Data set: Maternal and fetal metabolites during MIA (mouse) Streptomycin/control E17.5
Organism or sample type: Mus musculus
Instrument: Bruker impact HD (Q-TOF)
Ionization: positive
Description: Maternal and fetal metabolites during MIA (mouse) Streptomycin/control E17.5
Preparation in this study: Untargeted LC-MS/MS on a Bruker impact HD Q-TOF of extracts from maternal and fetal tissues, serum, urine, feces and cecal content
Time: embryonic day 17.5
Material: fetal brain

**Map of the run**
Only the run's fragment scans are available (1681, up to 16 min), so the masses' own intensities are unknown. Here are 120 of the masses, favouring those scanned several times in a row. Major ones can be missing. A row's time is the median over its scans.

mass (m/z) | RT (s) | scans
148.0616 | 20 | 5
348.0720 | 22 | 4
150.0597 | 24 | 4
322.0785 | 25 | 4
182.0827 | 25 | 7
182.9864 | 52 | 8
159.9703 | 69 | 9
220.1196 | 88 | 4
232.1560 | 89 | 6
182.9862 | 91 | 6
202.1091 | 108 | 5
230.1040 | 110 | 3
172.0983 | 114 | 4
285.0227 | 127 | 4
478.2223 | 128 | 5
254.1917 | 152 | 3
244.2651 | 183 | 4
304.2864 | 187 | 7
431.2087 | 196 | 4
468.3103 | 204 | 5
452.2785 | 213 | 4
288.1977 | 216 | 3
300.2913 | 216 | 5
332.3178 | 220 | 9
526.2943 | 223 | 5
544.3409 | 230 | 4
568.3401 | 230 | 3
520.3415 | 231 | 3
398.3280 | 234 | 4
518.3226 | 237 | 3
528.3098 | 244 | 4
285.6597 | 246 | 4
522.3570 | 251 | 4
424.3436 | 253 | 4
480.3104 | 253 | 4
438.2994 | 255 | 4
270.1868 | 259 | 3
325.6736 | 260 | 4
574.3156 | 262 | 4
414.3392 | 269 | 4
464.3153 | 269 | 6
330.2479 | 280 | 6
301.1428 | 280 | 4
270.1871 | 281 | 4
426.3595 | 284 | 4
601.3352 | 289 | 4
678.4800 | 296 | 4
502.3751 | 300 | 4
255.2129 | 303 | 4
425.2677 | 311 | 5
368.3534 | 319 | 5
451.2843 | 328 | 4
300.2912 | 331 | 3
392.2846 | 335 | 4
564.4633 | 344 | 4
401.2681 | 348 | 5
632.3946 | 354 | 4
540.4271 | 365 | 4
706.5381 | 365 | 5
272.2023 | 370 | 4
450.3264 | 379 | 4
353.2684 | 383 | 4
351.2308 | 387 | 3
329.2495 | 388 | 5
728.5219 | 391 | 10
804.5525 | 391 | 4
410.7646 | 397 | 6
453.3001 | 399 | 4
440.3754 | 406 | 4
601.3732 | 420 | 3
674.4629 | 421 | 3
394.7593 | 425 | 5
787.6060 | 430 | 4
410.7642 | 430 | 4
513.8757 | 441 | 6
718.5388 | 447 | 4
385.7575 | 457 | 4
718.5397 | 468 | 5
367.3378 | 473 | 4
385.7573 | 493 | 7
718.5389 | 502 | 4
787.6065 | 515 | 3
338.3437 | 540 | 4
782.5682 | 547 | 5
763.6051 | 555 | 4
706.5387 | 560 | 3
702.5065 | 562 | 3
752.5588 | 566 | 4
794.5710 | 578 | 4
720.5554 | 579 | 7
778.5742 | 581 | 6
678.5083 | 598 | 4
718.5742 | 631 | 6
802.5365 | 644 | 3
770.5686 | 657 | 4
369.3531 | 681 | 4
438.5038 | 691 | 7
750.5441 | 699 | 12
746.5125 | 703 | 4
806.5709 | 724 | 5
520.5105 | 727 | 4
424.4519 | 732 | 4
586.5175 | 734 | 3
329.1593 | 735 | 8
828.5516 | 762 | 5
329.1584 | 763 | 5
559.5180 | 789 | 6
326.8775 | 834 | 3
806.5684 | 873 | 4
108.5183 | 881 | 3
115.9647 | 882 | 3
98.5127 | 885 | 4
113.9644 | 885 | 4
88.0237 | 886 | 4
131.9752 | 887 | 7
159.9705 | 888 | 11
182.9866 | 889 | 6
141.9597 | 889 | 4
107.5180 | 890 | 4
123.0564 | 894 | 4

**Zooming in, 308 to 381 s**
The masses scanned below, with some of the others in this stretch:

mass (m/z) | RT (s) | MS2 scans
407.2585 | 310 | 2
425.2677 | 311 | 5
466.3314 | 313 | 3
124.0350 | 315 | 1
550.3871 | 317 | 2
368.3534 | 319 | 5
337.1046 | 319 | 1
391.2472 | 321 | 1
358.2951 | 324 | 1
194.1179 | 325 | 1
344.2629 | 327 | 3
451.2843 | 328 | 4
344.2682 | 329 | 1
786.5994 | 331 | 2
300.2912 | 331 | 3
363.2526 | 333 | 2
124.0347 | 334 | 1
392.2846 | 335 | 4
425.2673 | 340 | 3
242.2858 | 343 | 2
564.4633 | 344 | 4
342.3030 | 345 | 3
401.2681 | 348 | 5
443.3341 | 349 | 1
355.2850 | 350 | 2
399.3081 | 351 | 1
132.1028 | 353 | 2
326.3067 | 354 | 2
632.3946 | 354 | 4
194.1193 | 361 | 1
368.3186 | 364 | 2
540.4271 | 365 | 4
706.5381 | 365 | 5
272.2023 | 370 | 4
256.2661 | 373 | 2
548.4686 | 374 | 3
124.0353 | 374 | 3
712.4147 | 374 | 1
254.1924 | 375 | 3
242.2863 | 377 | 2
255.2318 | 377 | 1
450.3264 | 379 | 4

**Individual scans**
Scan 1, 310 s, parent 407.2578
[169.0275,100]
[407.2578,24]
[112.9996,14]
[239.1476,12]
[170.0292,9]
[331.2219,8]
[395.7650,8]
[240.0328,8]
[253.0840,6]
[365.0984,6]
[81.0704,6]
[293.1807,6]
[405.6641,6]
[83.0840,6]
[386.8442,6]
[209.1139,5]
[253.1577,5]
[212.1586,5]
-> The ion is C20H40O6P+. This ion alone may not settle the call.
Fragment ions: 407.2578: C20H40O6P+ precursor | 253.1577: C11H26O4P+ | 253.0840: C9H18O6P+ | 169.0275: C4H10O5P+ | 112.9996: CH6O4P+ | 81.0704: C6H9+

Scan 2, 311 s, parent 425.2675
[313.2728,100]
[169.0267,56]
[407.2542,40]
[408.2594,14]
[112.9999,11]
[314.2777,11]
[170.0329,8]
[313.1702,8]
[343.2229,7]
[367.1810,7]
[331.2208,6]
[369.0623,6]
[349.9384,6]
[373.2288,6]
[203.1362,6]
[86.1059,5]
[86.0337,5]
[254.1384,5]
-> Likely formula C20H41O7P ([M+H]+, ion C20H42O7P+).
Fragment ions: 407.2542: C20H40O6P+ | 343.2229: C15H36O6P+ | 313.2728: C19H37O3+ | 169.0267: C4H10O5P+ | 112.9999: CH6O4P+
Chance of each structure for C20H41O7P [M+H]+: CCCCCCCCCCCCCCCC(=O)OCC(O)COP(=O)(O)OC: 0.51 | CCCCCCCCCCCCCCCC(=O)OC(CO)COP(=O)(O)OC (in silico): 0.04 | none of these: 0.45

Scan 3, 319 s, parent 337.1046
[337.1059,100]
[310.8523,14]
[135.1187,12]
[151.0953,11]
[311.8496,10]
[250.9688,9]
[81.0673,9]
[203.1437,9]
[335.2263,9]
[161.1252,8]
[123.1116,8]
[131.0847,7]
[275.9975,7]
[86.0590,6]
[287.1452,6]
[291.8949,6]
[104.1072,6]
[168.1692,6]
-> By mass alone: 135.1187 C10H15+, 104.1072 C5H14NO+, 86.0590 C4H8NO+. No formula scored well. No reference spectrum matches.

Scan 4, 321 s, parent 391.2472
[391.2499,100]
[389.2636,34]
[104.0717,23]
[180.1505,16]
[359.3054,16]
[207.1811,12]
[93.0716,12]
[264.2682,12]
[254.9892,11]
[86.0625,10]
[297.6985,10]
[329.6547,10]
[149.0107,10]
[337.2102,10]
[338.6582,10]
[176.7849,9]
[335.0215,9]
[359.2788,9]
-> Ion formula probably C21H36NaO5+. This ion alone may not settle the call.

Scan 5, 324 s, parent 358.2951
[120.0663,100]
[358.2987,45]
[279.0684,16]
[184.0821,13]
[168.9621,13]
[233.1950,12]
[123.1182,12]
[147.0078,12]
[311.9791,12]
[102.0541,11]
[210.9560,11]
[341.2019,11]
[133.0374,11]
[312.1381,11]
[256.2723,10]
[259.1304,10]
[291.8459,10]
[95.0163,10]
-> Ion formula probably C20H40NO4+.

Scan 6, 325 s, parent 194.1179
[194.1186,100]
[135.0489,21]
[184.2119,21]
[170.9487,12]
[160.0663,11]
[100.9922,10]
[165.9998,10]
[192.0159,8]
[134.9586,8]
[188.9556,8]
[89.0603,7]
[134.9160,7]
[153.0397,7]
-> Ion formula probably C11H16NO2+. A better scan would help confirm this.

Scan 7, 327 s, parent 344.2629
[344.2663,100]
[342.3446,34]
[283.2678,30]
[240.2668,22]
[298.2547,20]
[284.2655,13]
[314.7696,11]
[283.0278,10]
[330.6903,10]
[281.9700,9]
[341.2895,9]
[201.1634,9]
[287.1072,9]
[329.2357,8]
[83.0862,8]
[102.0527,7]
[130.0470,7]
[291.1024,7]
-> By mass alone: 83.0862 C6H11+. No formula scored well. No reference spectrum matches.

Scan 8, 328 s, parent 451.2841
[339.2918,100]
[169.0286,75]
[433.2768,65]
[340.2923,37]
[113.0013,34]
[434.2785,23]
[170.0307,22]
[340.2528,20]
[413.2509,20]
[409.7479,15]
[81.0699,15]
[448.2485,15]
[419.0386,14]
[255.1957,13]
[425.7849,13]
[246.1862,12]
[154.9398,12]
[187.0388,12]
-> Ion formula probably C22H44O7P+.
Fragment ions: 433.2768: C22H42O6P+ | 339.2918: C21H39O3+ | 255.1957: C15H27O3+ | 154.9398: CO7P+ | 113.0013: CH6O4P+ | 81.0699: C6H9+

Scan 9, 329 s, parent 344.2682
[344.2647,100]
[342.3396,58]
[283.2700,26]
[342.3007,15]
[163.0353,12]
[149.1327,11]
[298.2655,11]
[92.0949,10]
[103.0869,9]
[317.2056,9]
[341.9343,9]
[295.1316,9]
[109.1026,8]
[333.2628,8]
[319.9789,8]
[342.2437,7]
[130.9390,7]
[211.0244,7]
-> Losses from the precursor: CH2O2 to 298.2655. By mass alone: 109.1026 C8H13+, 103.0869 C4H11N2O+. No formula scored well. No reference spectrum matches.

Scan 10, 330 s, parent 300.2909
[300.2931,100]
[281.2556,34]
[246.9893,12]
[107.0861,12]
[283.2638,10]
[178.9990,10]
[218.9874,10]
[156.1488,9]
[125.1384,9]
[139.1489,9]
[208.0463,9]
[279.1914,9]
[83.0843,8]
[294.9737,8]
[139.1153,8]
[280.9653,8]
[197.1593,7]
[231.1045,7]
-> Ion formula probably C18H38NO2+.

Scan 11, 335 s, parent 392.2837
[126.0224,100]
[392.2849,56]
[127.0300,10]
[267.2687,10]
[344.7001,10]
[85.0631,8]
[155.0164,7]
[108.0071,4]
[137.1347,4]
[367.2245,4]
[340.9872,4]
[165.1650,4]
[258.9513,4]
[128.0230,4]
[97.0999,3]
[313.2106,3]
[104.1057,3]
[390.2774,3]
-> Tentatively Tau-C18:0, CCCCCCCCCCCCCCCCCC(=O)NCCS(=O)(=O)O or a related isomer (C20H41NO4S, [M+H]+).
Fragment ions: 392.2849: C20H42NO4S+ precursor | 267.2687: C18H35O+ | 155.0164: C7H7O2S+ | 126.0224: C2H8NO3S+

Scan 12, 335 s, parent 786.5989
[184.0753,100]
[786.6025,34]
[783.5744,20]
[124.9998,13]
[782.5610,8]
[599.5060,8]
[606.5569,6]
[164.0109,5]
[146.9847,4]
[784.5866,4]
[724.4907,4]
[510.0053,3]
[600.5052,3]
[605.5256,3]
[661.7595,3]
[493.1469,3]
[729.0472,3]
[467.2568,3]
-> Ion formula probably C44H85NO8P+.
Fragment ions: 786.6025: C44H85NO8P+ precursor | 606.5569: C35H77NO4P+ | 164.0109: C4H7NO4P+ | 124.9998: C2H6O4P+

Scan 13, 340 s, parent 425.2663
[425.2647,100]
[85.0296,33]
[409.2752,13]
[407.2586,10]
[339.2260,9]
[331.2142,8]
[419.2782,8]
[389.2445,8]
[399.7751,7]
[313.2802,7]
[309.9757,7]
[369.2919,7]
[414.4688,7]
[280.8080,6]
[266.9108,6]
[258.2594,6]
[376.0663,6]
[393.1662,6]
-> Ion formula probably C25H38NaO4+. This ion alone may not settle the call.

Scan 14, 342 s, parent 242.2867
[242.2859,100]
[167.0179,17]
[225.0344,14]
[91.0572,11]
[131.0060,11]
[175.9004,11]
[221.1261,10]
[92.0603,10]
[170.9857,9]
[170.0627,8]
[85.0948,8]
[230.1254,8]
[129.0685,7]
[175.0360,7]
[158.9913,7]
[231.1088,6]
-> Ion formula probably C16H36N+. A better scan would help confirm this.

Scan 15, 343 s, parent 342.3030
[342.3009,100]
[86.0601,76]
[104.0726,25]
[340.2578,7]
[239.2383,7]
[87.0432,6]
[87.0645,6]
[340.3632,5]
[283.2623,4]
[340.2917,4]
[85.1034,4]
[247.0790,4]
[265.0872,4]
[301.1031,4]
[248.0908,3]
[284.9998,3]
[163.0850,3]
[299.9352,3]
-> [M+H]+ of C20H39NO3; probably GABA-C16:0, CCCCCCCCCCCCCCCC(=O)NCCCC(=O)O or a near isomer.
Fragment ions: 342.3009: C20H40NO3+ precursor | 283.2623: C18H35O2+ | 239.2383: C16H31O+ | 104.0726: C4H10NO2+ | 87.0432: C4H7O2+ | 86.0601: C4H8NO+
Chance of each structure for C20H39NO3 [M+H]+: GABA-C16:0, CCCCCCCCCCCCCCCC(=O)NCCCC(=O)O: 0.43 | none of these: 0.57

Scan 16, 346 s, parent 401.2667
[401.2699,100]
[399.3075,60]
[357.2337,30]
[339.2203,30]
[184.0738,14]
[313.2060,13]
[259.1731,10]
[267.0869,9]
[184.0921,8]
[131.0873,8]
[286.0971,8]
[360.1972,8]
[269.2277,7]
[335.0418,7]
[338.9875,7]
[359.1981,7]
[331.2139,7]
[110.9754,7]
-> The ion is C23H38NaO4+. This ion alone may not settle the call.

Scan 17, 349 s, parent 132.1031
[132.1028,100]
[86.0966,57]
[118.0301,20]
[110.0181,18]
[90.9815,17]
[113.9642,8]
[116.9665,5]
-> Likely formula C6H13NO2 ([M+H]+, ion C6H14NO2+).

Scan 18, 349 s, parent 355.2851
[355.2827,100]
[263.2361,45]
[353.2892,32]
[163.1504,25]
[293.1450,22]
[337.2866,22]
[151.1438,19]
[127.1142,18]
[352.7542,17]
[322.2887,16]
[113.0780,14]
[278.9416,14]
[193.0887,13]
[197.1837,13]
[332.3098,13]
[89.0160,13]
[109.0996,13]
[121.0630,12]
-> Ion formula probably C21H39O4+. Some main peaks are unassigned, so the spectrum may be mixed.

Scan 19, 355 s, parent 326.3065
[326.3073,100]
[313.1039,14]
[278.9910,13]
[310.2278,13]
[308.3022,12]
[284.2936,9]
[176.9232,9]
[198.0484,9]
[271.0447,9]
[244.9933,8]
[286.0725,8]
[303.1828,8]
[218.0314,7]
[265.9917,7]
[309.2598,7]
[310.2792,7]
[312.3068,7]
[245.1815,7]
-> The ion is C20H40NO2+.

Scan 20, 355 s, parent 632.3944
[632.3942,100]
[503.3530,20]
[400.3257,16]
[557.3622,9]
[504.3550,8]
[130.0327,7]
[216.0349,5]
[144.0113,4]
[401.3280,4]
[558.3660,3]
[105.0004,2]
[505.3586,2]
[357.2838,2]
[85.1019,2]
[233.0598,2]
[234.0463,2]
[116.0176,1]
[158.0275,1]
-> Likely formula C31H57N3O8S ([M+H]+, ion C31H58N3O8S+).
Fragment ions: 632.3942: C31H58N3O8S+ precursor | 557.3622: C29H53N2O6S+ | 503.3530: C26H51N2O5S+ | 216.0349: C8H10NO4S+ | 158.0275: C6H8NO2S+ | 144.0113: C5H6NO2S+ | 130.0327: C5H8NOS+ | 116.0176: C4H6NOS+ | 105.0004: C3H5O2S+ | 85.1019: C6H13+
Chance of each structure for C31H57N3O8S [M+H]+: CCCCCCCCCCCCCCCCCCOC(=O)CCSCC(NC(=O)CCC(N)C(=O)O)C(=O)NCC(=O)O (in silico): 0.22 | none of these: 0.78

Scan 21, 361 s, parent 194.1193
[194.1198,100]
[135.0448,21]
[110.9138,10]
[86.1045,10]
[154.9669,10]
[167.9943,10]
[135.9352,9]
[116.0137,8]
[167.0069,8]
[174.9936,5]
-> Ion formula probably C11H16NO2+. A better scan would help confirm this.

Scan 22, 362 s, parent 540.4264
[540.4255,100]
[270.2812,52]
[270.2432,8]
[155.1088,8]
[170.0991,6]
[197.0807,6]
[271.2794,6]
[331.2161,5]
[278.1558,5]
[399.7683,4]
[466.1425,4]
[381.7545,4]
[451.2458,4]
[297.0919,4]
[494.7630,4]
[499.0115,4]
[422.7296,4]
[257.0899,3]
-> By mass alone: 155.1088 C9H15O2+. Ranked ion formulas (unconfirmed): C31H58NO6+ 0.34. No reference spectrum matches.

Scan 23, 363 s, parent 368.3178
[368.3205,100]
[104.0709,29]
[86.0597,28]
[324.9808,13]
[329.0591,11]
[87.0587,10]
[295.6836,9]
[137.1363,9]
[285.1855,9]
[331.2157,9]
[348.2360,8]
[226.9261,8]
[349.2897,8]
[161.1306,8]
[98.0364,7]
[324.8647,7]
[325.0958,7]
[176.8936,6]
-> The ion is C22H42NO3+. A better scan would help confirm this.

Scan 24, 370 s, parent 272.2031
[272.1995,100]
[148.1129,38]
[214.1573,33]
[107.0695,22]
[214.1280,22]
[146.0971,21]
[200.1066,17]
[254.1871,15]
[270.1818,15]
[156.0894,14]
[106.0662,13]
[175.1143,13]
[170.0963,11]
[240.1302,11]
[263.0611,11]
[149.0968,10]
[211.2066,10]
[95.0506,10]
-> Ion formula probably C18H26NO+. A better scan would help confirm this.

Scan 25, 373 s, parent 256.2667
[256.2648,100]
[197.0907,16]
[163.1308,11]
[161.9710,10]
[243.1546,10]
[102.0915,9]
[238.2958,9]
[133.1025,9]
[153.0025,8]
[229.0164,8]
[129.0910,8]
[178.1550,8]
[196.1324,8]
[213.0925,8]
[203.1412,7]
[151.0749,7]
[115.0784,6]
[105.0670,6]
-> Ion formula probably C16H34NO+. A better scan would help confirm this.

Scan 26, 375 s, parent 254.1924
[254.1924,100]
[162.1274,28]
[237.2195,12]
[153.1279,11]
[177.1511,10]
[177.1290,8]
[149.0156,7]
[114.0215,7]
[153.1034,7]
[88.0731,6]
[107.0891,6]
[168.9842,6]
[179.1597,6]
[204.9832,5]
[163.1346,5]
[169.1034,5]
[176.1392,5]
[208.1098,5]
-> Losses from the precursor: C2H5NO2 to 179.1597. No formula scored well. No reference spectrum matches.

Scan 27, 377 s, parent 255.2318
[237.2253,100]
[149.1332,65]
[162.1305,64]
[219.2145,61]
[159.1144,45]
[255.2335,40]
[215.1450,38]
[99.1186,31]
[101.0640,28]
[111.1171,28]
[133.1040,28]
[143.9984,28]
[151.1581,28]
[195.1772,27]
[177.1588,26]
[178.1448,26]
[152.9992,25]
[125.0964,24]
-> Likely formula C16H30O2 ([M+H]+, ion C16H31O2+).

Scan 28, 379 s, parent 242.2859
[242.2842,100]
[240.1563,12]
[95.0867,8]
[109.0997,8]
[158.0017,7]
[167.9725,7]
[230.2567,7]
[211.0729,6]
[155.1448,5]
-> Ion formula probably C16H36N+. A better scan would help confirm this.

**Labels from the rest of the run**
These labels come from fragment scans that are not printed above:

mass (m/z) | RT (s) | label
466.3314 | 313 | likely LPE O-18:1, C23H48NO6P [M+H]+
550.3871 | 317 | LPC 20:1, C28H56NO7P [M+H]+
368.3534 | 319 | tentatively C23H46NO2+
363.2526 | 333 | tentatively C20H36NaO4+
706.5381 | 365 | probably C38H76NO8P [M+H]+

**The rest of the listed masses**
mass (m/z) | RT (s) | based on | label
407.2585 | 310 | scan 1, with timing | probably [M+H-H2O]+ of the molecule that gives 425.2677 (C20H41O7P)
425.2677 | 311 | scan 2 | probably C20H41O7P [M+H]+
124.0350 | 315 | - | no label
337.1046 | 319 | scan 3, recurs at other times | no label (perhaps background, or a peak's tail)
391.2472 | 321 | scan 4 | tentatively C21H36NaO5+
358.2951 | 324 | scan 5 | tentatively C20H40NO4+
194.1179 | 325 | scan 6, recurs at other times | tentatively C11H16NO2+ (perhaps background, or a peak's tail)
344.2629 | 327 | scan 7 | no label
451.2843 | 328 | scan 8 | tentatively C22H44O7P+
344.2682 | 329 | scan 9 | no label
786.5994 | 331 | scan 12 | tentatively C44H85NO8P+
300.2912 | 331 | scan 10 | tentatively C18H38NO2+
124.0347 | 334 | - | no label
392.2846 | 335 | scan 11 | tentatively Tau-C18:0 or an isomer, C20H41NO4S [M+H]+
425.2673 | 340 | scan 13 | tentatively C25H38NaO4+
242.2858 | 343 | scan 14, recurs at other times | tentatively C16H36N+ (perhaps background, or a peak's tail)
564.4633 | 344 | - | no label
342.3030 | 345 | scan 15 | likely GABA-C16:0 or an isomer, C20H39NO3 [M+H]+
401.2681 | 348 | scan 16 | probably C23H38NaO4+
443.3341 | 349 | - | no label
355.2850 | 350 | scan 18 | tentatively C21H39O4+ (the spectrum may be mixed)
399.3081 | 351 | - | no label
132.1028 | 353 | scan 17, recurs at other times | probably C6H13NO2 [M+H]+ (perhaps background, or a peak's tail)
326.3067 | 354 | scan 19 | probably C20H40NO2+
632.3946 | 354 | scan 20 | probably C31H57N3O8S [M+H]+
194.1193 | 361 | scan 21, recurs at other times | tentatively C11H16NO2+ (perhaps background, or a peak's tail)
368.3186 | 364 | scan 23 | probably C22H42NO3+
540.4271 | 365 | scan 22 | no label
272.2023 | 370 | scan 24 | tentatively C18H26NO+
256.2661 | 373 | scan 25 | tentatively C16H34NO+
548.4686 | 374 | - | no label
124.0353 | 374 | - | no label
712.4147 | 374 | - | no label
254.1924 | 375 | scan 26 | no label
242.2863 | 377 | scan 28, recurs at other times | tentatively C16H36N+ (perhaps background, or a peak's tail)
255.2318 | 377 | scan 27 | probably C16H30O2 [M+H]+
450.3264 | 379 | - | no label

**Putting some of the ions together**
- At 311 s, 2 masses probably come from one molecule, C20H41O7P: 425.2677 [M+H]+ and 407.2585 [M+H-H2O]+.